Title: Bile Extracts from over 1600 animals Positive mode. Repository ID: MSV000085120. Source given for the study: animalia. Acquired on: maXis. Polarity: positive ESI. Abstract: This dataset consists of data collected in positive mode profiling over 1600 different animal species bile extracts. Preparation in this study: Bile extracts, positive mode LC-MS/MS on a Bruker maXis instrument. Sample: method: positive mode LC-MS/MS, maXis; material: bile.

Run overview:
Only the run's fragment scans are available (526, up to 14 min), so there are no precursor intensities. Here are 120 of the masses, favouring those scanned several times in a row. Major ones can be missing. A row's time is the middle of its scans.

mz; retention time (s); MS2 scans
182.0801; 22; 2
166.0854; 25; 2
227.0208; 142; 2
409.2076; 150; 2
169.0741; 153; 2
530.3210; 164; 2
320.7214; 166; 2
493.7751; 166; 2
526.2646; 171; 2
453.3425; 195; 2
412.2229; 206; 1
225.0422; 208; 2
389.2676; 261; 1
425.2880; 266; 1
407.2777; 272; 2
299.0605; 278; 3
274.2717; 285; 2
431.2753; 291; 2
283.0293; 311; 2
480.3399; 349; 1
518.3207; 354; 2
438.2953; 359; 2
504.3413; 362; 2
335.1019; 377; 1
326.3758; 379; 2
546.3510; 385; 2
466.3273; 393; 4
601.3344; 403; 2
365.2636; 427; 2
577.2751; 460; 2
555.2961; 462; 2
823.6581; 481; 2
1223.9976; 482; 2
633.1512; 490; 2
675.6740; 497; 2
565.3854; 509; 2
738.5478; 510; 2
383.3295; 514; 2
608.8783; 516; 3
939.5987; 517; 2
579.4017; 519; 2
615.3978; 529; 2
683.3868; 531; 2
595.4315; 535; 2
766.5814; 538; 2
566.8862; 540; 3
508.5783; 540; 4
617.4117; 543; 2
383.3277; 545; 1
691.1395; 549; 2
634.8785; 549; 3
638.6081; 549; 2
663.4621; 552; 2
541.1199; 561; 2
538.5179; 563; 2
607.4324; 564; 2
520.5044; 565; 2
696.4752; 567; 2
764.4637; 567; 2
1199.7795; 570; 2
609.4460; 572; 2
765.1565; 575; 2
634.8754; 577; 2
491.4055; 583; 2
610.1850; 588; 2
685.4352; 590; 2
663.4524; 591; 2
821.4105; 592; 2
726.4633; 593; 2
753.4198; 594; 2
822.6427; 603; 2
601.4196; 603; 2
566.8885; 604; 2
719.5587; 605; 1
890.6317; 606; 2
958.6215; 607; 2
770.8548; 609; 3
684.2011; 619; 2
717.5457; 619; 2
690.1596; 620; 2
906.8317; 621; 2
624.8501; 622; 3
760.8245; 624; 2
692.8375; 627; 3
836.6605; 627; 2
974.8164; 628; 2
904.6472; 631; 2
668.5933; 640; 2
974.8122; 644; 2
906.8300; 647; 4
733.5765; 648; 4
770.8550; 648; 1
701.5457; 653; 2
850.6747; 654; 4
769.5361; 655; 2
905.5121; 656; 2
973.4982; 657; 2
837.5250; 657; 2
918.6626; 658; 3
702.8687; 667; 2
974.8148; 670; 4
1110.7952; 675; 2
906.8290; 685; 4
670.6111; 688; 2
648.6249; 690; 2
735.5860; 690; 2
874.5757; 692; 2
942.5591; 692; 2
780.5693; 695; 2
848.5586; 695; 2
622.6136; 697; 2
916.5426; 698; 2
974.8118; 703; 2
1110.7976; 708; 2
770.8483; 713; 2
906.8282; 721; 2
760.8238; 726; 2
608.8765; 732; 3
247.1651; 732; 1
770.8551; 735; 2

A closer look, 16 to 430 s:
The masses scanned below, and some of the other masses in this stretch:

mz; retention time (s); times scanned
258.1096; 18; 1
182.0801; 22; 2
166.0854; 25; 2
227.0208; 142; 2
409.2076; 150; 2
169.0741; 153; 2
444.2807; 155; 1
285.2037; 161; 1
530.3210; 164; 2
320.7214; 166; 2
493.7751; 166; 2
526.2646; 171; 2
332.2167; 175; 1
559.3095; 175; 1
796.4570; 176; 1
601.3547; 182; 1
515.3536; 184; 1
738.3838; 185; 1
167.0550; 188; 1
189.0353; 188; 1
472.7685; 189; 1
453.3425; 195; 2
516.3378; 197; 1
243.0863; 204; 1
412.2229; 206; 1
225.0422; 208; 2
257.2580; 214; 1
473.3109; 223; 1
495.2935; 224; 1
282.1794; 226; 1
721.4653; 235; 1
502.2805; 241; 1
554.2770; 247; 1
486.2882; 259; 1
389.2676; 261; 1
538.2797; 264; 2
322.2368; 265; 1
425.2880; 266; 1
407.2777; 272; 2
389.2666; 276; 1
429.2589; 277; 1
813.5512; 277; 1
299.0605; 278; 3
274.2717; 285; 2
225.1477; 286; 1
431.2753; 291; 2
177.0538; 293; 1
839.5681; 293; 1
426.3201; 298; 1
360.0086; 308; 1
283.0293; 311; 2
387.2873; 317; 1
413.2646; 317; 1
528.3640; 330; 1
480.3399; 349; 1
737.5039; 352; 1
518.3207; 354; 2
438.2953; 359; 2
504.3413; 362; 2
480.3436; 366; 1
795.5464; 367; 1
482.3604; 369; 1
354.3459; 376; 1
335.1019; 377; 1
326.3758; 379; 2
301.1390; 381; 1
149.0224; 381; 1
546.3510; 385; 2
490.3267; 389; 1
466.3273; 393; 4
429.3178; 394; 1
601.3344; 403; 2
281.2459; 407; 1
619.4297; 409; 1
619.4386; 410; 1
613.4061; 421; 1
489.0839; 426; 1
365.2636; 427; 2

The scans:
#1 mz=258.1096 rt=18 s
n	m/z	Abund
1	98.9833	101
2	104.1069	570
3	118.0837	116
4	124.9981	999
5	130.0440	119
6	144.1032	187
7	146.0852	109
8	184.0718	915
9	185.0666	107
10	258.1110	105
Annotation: The ion is C8H21NO6P+.
Annotated peaks: m/z 98.9833 H4O4P+ | m/z 104.1069 C5H14NO+ | m/z 124.9981 C2H6O4P+ | m/z 184.0718 C5H15NO4P+ | m/z 258.1110 C8H21NO6P+ (precursor)

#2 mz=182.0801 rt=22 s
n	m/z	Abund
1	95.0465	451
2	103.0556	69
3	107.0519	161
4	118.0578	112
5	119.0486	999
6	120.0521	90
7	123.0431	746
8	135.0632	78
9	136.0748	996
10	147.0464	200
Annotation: Ion C9H12NO3+, likely [M+H]+ of C9H11NO3; structure open. This scan alone may not settle the call.
Annotated peaks: m/z 119.0486 C8H7O+ | m/z 123.0431 C7H7O2+ | m/z 136.0748 C8H10NO+

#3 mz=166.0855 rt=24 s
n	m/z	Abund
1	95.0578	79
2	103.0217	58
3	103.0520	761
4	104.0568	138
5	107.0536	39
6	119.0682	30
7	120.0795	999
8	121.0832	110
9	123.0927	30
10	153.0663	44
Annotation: Best ion formula, uncertain: C9H12NO2+. This scan alone may not settle the call. Some main peaks are unassigned, so the spectrum may be mixed.

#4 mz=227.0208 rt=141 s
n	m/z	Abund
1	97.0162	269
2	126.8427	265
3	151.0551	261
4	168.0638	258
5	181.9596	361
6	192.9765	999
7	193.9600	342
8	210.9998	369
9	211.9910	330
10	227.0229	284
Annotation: Likely inorganic or metal-containing ion. This scan alone may not settle the call.

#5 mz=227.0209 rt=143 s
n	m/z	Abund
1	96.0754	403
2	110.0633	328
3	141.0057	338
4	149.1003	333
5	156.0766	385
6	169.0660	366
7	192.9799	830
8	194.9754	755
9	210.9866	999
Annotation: Likely inorganic or metal-containing ion. This scan alone may not settle the call.

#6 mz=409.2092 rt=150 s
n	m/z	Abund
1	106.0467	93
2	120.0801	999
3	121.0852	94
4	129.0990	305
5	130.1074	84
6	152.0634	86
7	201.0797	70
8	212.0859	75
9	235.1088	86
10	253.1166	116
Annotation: Small ions: 120.0801 C8H10N+. Possible markers: 120.0801 (phenylalanine immonium). No confident formula. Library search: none.

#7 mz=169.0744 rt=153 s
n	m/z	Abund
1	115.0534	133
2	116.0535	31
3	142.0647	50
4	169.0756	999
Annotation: Tentatively Norharman, c1ccc2c(c1)[nH]c1cnccc12 (C11H8N2, [M+H]+).
Annotated peaks: m/z 115.0534 C9H7+ | m/z 142.0647 C10H8N+ | m/z 169.0756 C11H9N2+ (precursor)
Chance of each structure for C11H8N2 [M+H]+: 0.53 Norharman, c1ccc2c(c1)[nH]c1cnccc12 | 0.04 5-Carboline, c1ccc2c(c1)[nH]c1ccncc12 | 0.43 none of these

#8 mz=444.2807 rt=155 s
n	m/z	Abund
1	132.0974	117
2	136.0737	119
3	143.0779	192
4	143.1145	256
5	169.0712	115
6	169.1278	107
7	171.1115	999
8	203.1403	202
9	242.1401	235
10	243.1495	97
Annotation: No confident formula. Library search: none.

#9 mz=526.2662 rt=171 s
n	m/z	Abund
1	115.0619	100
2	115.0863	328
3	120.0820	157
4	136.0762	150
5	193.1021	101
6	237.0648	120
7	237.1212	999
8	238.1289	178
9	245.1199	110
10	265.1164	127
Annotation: Small ions: 115.0863 C5H11N2O+. No confident formula. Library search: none.

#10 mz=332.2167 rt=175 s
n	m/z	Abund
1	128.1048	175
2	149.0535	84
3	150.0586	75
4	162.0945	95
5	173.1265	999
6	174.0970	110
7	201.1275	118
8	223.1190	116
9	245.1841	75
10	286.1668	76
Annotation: Best ion formula, uncertain: C15H30N3O5+. This scan alone may not settle the call.
Annotated peaks: m/z 128.1048 C7H14NO+ | m/z 149.0535 C4H9N2O4+ | m/z 173.1265 C8H17N2O2+ | m/z 201.1275 C14H17O+ | m/z 245.1841 C12H25N2O3+
Chance of each structure for C15H29N3O5 [M+H]+: 0.15 Thr-Val-Ile, CCC(C)C(NC(=O)C(NC(=O)C(N)C(C)O)C(C)C)C(=O)O | 0.07 Thr-Val-Leu, CC(C)CC(NC(=O)C(NC(=O)C(N)C(C)O)C(C)C)C(=O)O | 0.03 Ser-Ile-Ile, CCC(C)C(NC(=O)C(NC(=O)C(N)CO)C(C)CC)C(=O)O | 0.75 none of these

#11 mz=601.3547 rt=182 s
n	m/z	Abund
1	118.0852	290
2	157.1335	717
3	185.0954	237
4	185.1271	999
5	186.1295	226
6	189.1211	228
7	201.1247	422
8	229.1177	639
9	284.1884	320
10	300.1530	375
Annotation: Small ions: 118.0852 C5H12NO2+. No confident formula. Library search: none.

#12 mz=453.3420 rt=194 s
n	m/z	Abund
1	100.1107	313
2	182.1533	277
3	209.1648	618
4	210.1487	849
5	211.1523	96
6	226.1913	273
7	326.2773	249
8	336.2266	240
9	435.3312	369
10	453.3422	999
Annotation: The ion is C24H45N4O4+.
Annotated peaks: m/z 100.1107 C6H14N+ | m/z 182.1533 C11H20NO+ | m/z 209.1648 C12H21N2O+ | m/z 210.1487 C12H20NO2+ | m/z 326.2773 C18H36N3O2+ | m/z 336.2266 C18H30N3O3+ | m/z 435.3312 C24H43N4O3+ | m/z 453.3422 C24H45N4O4+ (precursor)

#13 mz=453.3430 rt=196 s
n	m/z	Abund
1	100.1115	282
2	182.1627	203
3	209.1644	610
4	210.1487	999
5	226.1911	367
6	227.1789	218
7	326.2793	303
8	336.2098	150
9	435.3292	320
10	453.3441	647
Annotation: Best ion formula, uncertain: C24H45N4O4+.
Annotated peaks: m/z 100.1115 C6H14N+ | m/z 182.1627 C10H20N3+ | m/z 209.1644 C12H21N2O+ | m/z 210.1487 C12H20NO2+ | m/z 226.1911 C12H24N3O+ | m/z 227.1789 C17H23+ | m/z 435.3292 C24H43N4O3+ | m/z 453.3441 C24H45N4O4+ (precursor)

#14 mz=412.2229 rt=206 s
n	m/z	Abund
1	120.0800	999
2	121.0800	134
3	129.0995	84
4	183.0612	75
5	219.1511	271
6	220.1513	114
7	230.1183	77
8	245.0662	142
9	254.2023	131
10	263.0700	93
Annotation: Small ions: 120.0800 C8H10N+. Possible markers: 120.0800 (phenylalanine immonium). No confident formula. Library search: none.

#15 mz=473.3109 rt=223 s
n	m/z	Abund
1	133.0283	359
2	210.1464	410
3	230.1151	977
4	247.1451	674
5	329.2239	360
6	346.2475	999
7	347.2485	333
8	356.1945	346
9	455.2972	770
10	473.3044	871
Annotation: Ion C26H41N4O4+, likely [M+H]+ of C26H40N4O4; structure open.
Annotated peaks: m/z 133.0283 C8H5O2+ | m/z 230.1151 C14H16NO2+ | m/z 247.1451 C19H19+ | m/z 356.1945 C20H26N3O3+ | m/z 455.2972 C26H39N4O3+ | m/z 473.3044 C26H41N4O4+ (precursor)

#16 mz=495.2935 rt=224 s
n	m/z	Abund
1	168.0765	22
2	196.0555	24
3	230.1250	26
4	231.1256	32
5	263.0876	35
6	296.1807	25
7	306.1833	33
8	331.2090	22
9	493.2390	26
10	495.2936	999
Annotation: Elutes with scan 15, and together they fit one molecule, C26H40N4O4, as [M+H]+ there and [M+Na]+ here. The ion is then C26H40N4NaO4+.
Annotated peaks: m/z 230.1250 C11H17N3NaO+ | m/z 263.0876 C13H12N4NaO+ | m/z 296.1807 C14H27NNaO4+ | m/z 495.2936 C26H40N4NaO4+ (precursor)

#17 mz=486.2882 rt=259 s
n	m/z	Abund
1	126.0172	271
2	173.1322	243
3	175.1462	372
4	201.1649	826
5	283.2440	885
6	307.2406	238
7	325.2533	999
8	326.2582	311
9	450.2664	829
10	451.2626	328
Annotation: Level 2: C25H43NO6S | [M+H]+ | CC(CC(=O)NCCS(=O)(=O)O)C1CCC2C3C(O)CC4CC(O)CCC4(C)C3CCC12C.
Annotated peaks: m/z 126.0172 C5H4NO3+ | m/z 173.1322 C13H17+ | m/z 175.1462 C13H19+ | m/z 201.1649 C12H25S+ | m/z 283.2440 C18H35S+ | m/z 307.2406 C23H31+ | m/z 450.2664 C25H40NO4S+

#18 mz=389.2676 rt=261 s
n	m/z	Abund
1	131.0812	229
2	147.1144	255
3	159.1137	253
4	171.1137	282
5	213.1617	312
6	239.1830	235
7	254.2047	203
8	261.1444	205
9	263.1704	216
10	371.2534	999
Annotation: The ion is C24H37O4+. This scan alone may not settle the call.

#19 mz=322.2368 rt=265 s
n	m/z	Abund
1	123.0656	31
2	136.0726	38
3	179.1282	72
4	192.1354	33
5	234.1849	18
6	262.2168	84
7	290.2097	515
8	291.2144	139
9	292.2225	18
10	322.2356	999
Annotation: [M+H]+ of C19H31NO3; a weak lead is methyl 12-(5-hydroxy-6-methyl-2-pyridinyl)dodecanoate, COC(=O)CCCCCCCCCCCc1ccc(O)c(C)n1 or something close to it.
Annotated peaks: m/z 192.1354 C12H18NO+ | m/z 262.2168 C17H28NO+ | m/z 290.2097 C18H28NO2+ | m/z 322.2356 C19H32NO3+ (precursor)
Chance of each structure for C19H31NO3 [M+H]+: 0.27 methyl 12-(5-hydroxy-6-methyl-2-pyridinyl)dodecanoate, COC(=O)CCCCCCCCCCCc1ccc(O)c(C)n1 | 0.73 none of these

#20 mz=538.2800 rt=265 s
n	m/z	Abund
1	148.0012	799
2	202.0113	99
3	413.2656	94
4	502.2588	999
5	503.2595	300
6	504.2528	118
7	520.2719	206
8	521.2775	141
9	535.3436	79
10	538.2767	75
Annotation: Ion C26H45NNaO7S+, likely [M+Na]+ of C26H45NO7S; structure open.
Annotated peaks: m/z 520.2719 C26H43NNaO6S+ | m/z 538.2767 C26H45NNaO7S+ (precursor)
Chance of each structure for C26H45NO7S [M+Na]+: 0.07 CC(CCC(=O)NCCS(=O)(=O)O)C1CCC2C3CC(O)C4CC(O)CCC4(C)C3CC(O)C12C | 0.06 Taurocholic acid, CC(CCC(=O)NCCS(=O)(=O)O)C1CCC2C3C(O)CC4CC(O)CCC4(C)C3CC(O)C12C | 0.05 CC(CCC(=O)NCCS(=O)(=O)O)C1CCC2C3C(O)CC4CC(O)CCC4(C)C3(O)CCC12C | 0.82 none of these

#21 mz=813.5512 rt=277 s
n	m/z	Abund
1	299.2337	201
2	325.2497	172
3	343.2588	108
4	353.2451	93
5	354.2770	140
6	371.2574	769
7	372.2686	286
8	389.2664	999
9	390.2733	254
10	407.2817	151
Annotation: Best ion formula, uncertain: C48H77O10+.
Annotated peaks: m/z 299.2337 C21H31O+ | m/z 325.2497 C23H33O+ | m/z 343.2588 C23H35O2+ | m/z 353.2451 C24H33O2+ | m/z 371.2574 C24H35O3+ | m/z 389.2664 C24H37O4+

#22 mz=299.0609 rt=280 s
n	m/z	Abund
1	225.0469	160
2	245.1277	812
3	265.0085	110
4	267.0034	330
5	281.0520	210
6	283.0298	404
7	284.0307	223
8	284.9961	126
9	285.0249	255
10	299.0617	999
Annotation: Losses from the precursor: H2O to 281.0520. No confident formula. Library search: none.

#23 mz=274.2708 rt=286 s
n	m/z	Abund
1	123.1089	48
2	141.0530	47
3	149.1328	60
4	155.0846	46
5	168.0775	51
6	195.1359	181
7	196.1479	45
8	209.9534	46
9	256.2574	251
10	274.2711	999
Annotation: The ion is C16H36NO2+. This scan alone may not settle the call.

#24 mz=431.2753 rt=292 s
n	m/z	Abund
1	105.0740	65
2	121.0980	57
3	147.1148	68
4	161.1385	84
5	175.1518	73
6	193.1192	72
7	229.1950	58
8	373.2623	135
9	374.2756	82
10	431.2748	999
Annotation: Best ion formula, uncertain: C24H40NaO5+. This scan alone may not settle the call.

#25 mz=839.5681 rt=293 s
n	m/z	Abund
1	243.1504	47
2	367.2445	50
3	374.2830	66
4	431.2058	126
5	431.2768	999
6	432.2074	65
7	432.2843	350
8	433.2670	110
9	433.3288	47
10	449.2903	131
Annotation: Best ion formula, uncertain: C48H80NaO10+. This scan alone may not settle the call.
Annotated peaks: m/z 431.2058 C24H31O7+ | m/z 449.2903 C26H41O6+

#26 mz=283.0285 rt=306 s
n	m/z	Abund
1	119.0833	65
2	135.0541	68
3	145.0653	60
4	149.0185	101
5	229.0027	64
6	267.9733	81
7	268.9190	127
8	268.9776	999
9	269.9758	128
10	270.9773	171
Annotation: Likely inorganic or metal-containing ion. This scan alone may not settle the call.

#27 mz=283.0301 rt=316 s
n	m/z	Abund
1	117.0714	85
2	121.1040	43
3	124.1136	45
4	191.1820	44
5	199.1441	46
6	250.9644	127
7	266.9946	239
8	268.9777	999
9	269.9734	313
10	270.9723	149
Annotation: Likely inorganic or metal-containing ion.

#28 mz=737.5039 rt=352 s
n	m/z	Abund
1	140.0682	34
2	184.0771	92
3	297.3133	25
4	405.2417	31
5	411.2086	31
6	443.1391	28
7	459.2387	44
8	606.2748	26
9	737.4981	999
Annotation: Best ion formula, uncertain: C37H74N2O10P+.

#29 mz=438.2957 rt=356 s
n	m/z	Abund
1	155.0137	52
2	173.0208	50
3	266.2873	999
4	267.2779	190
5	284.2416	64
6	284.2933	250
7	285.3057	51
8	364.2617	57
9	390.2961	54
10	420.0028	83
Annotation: The ion is C21H45NO6P+. Some main peaks are unassigned, so the spectrum may be mixed.

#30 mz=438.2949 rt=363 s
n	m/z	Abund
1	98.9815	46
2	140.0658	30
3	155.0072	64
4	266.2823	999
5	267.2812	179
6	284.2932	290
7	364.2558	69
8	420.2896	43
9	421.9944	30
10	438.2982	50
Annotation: A weak lead: LPE O-16:1, C21H44NO6P, [M+H]+. This scan alone may not settle the call.
Annotated peaks: m/z 266.2823 C18H36N+ | m/z 284.2932 C18H38NO+ | m/z 364.2558 C18H39NO4P+ | m/z 438.2982 C21H45NO6P+ (precursor)

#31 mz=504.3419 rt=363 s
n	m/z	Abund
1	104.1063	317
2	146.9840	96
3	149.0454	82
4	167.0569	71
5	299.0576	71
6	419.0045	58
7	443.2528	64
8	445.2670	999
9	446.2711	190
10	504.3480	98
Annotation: A weak lead: LPC O-16:0, C24H52NO6P, [M+Na]+. This scan alone may not settle the call.
Annotated peaks: m/z 104.1063 C5H14NO+ | m/z 146.9840 C4H4O4P+ | m/z 445.2670 C21H43NaO6P+

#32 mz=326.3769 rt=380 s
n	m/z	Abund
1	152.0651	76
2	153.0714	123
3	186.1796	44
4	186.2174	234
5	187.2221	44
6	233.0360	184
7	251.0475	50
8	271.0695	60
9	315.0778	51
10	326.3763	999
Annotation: Best ion formula, uncertain: C22H48N+.

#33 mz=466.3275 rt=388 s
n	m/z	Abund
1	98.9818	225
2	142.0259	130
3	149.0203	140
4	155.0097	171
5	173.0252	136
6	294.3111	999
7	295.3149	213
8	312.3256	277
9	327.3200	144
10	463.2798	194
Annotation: Likely the lipid LPE O-18:1 (C23H48NO6P, [M+H]+).
Annotated peaks: m/z 142.0259 C2H9NO4P+ | m/z 155.0097 C3H8O5P+ | m/z 294.3111 C20H40N+ | m/z 312.3256 C20H42NO+

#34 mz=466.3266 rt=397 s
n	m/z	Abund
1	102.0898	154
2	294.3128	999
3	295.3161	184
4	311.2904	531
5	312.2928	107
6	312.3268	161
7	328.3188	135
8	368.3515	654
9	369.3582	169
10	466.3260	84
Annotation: Ion C23H49NO6P+, likely [M+H]+ of C23H48NO6P; structure open.
Annotated peaks: m/z 102.0898 C5H12NO+ | m/z 294.3128 C20H40N+ | m/z 311.2904 C20H39O2+ | m/z 312.3268 C20H42NO+ | m/z 328.3188 C20H42NO2+ | m/z 368.3515 C23H46NO2+ | m/z 466.3260 C23H49NO6P+ (precursor)

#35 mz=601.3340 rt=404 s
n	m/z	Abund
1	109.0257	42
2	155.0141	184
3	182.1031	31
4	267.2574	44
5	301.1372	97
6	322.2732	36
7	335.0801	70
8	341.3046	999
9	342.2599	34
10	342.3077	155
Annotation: Likely the lipid LPI 18:0 (C27H53O12P, [M+H]+). This scan alone may not settle the call.
Annotated peaks: m/z 301.1372 C11H26O7P+ | m/z 341.3046 C21H41O3+

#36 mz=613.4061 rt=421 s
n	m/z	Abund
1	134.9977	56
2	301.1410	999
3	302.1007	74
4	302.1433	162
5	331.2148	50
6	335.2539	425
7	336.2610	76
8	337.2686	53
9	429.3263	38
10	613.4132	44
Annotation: Best ion formula, uncertain: C35H58NaO7+. Another ion of the same compound would help confirm this.

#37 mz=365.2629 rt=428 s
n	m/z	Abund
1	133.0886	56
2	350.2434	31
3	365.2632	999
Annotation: The ion is C20H38NaO4+. Another ion of the same compound would help confirm this.

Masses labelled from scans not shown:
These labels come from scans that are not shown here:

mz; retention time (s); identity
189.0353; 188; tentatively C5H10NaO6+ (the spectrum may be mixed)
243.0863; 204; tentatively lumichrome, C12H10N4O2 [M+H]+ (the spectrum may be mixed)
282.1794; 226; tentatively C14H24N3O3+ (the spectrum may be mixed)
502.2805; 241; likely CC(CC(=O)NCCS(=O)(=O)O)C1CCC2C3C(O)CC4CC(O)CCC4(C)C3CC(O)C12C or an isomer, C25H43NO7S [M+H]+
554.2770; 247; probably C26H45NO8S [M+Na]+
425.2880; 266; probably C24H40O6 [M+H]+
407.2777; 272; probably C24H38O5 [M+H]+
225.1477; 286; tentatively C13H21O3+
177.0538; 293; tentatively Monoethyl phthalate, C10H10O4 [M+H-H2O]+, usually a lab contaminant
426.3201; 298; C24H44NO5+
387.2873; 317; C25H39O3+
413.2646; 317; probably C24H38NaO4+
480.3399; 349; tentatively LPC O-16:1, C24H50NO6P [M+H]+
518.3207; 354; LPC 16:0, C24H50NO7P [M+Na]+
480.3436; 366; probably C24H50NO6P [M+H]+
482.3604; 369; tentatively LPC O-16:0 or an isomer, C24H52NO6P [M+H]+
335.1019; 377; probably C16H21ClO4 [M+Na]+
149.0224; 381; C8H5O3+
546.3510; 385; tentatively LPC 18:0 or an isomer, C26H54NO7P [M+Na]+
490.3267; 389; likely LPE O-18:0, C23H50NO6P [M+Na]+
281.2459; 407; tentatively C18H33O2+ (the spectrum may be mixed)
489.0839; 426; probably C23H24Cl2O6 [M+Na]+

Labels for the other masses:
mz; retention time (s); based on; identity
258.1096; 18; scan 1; C8H21NO6P+
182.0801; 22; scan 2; probably C9H11NO3 [M+H]+
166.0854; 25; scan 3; tentatively C9H12NO2+ (the spectrum may be mixed)
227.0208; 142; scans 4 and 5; probably an inorganic or metal-containing ion
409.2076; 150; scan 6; unknown
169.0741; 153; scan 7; tentatively Norharman, C11H8N2 [M+H]+
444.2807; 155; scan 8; unknown
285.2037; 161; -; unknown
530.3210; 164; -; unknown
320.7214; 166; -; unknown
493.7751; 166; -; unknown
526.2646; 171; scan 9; unknown
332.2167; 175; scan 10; tentatively C15H30N3O5+
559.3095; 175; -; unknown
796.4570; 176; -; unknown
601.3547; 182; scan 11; unknown
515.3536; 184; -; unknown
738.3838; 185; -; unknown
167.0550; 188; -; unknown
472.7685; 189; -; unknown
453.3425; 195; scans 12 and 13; C24H45N4O4+
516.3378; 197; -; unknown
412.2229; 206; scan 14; unknown
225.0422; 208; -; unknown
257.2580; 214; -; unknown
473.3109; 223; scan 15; probably C26H40N4O4 [M+H]+
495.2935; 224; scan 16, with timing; probably [M+Na]+ of the molecule that gives 473.3109 (C26H40N4O4)
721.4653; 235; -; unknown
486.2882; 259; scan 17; putatively CC(CC(=O)NCCS(=O)(=O)O)C1CCC2C3C(O)CC4CC(O)CCC4(C)C3CCC12C, C25H43NO6S [M+H]+
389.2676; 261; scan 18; probably C24H37O4+
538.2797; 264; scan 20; probably C26H45NO7S [M+Na]+
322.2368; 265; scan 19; tentatively methyl 12-(5-hydroxy-6-methyl-2-pyridinyl)dodecanoate or an isomer, C19H31NO3 [M+H]+
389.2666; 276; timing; probably [M+H-H2O]+ of the molecule that gives 407.2777 (C24H38O5)
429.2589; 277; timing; probably [M+Na]+ of the molecule that gives 407.2777 (C24H38O5)
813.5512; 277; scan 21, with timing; probably [2M+H]+ of the molecule that gives 407.2777 (C24H38O5)
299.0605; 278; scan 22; unknown
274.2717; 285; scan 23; probably C16H36NO2+
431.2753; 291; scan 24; tentatively C24H40NaO5+
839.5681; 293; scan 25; tentatively C48H80NaO10+
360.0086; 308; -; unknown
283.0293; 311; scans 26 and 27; probably an inorganic or metal-containing ion
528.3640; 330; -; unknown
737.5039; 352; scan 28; tentatively C37H74N2O10P+
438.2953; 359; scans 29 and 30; tentatively LPE O-16:1, C21H44NO6P [M+H]+
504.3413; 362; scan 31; tentatively LPC O-16:0, C24H52NO6P [M+Na]+
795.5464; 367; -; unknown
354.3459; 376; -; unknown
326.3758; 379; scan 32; tentatively C22H48N+
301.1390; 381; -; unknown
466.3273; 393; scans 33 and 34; likely LPE O-18:1, C23H48NO6P [M+H]+
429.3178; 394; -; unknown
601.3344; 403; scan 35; likely LPI 18:0, C27H53O12P [M+H]+
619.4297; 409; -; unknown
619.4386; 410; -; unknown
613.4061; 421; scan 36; tentatively C35H58NaO7+
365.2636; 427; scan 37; probably C20H38NaO4+

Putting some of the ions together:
- At 223 s, 2 masses probably come from one molecule, C26H40N4O4: 473.3109 [M+H]+ and 495.2935 [M+Na]+.
- At 272 s, 4 masses probably come from one molecule, C24H38O5: 407.2777 [M+H]+, 429.2589 [M+Na]+, 389.2666 [M+H-H2O]+ and 813.5512 [2M+H]+.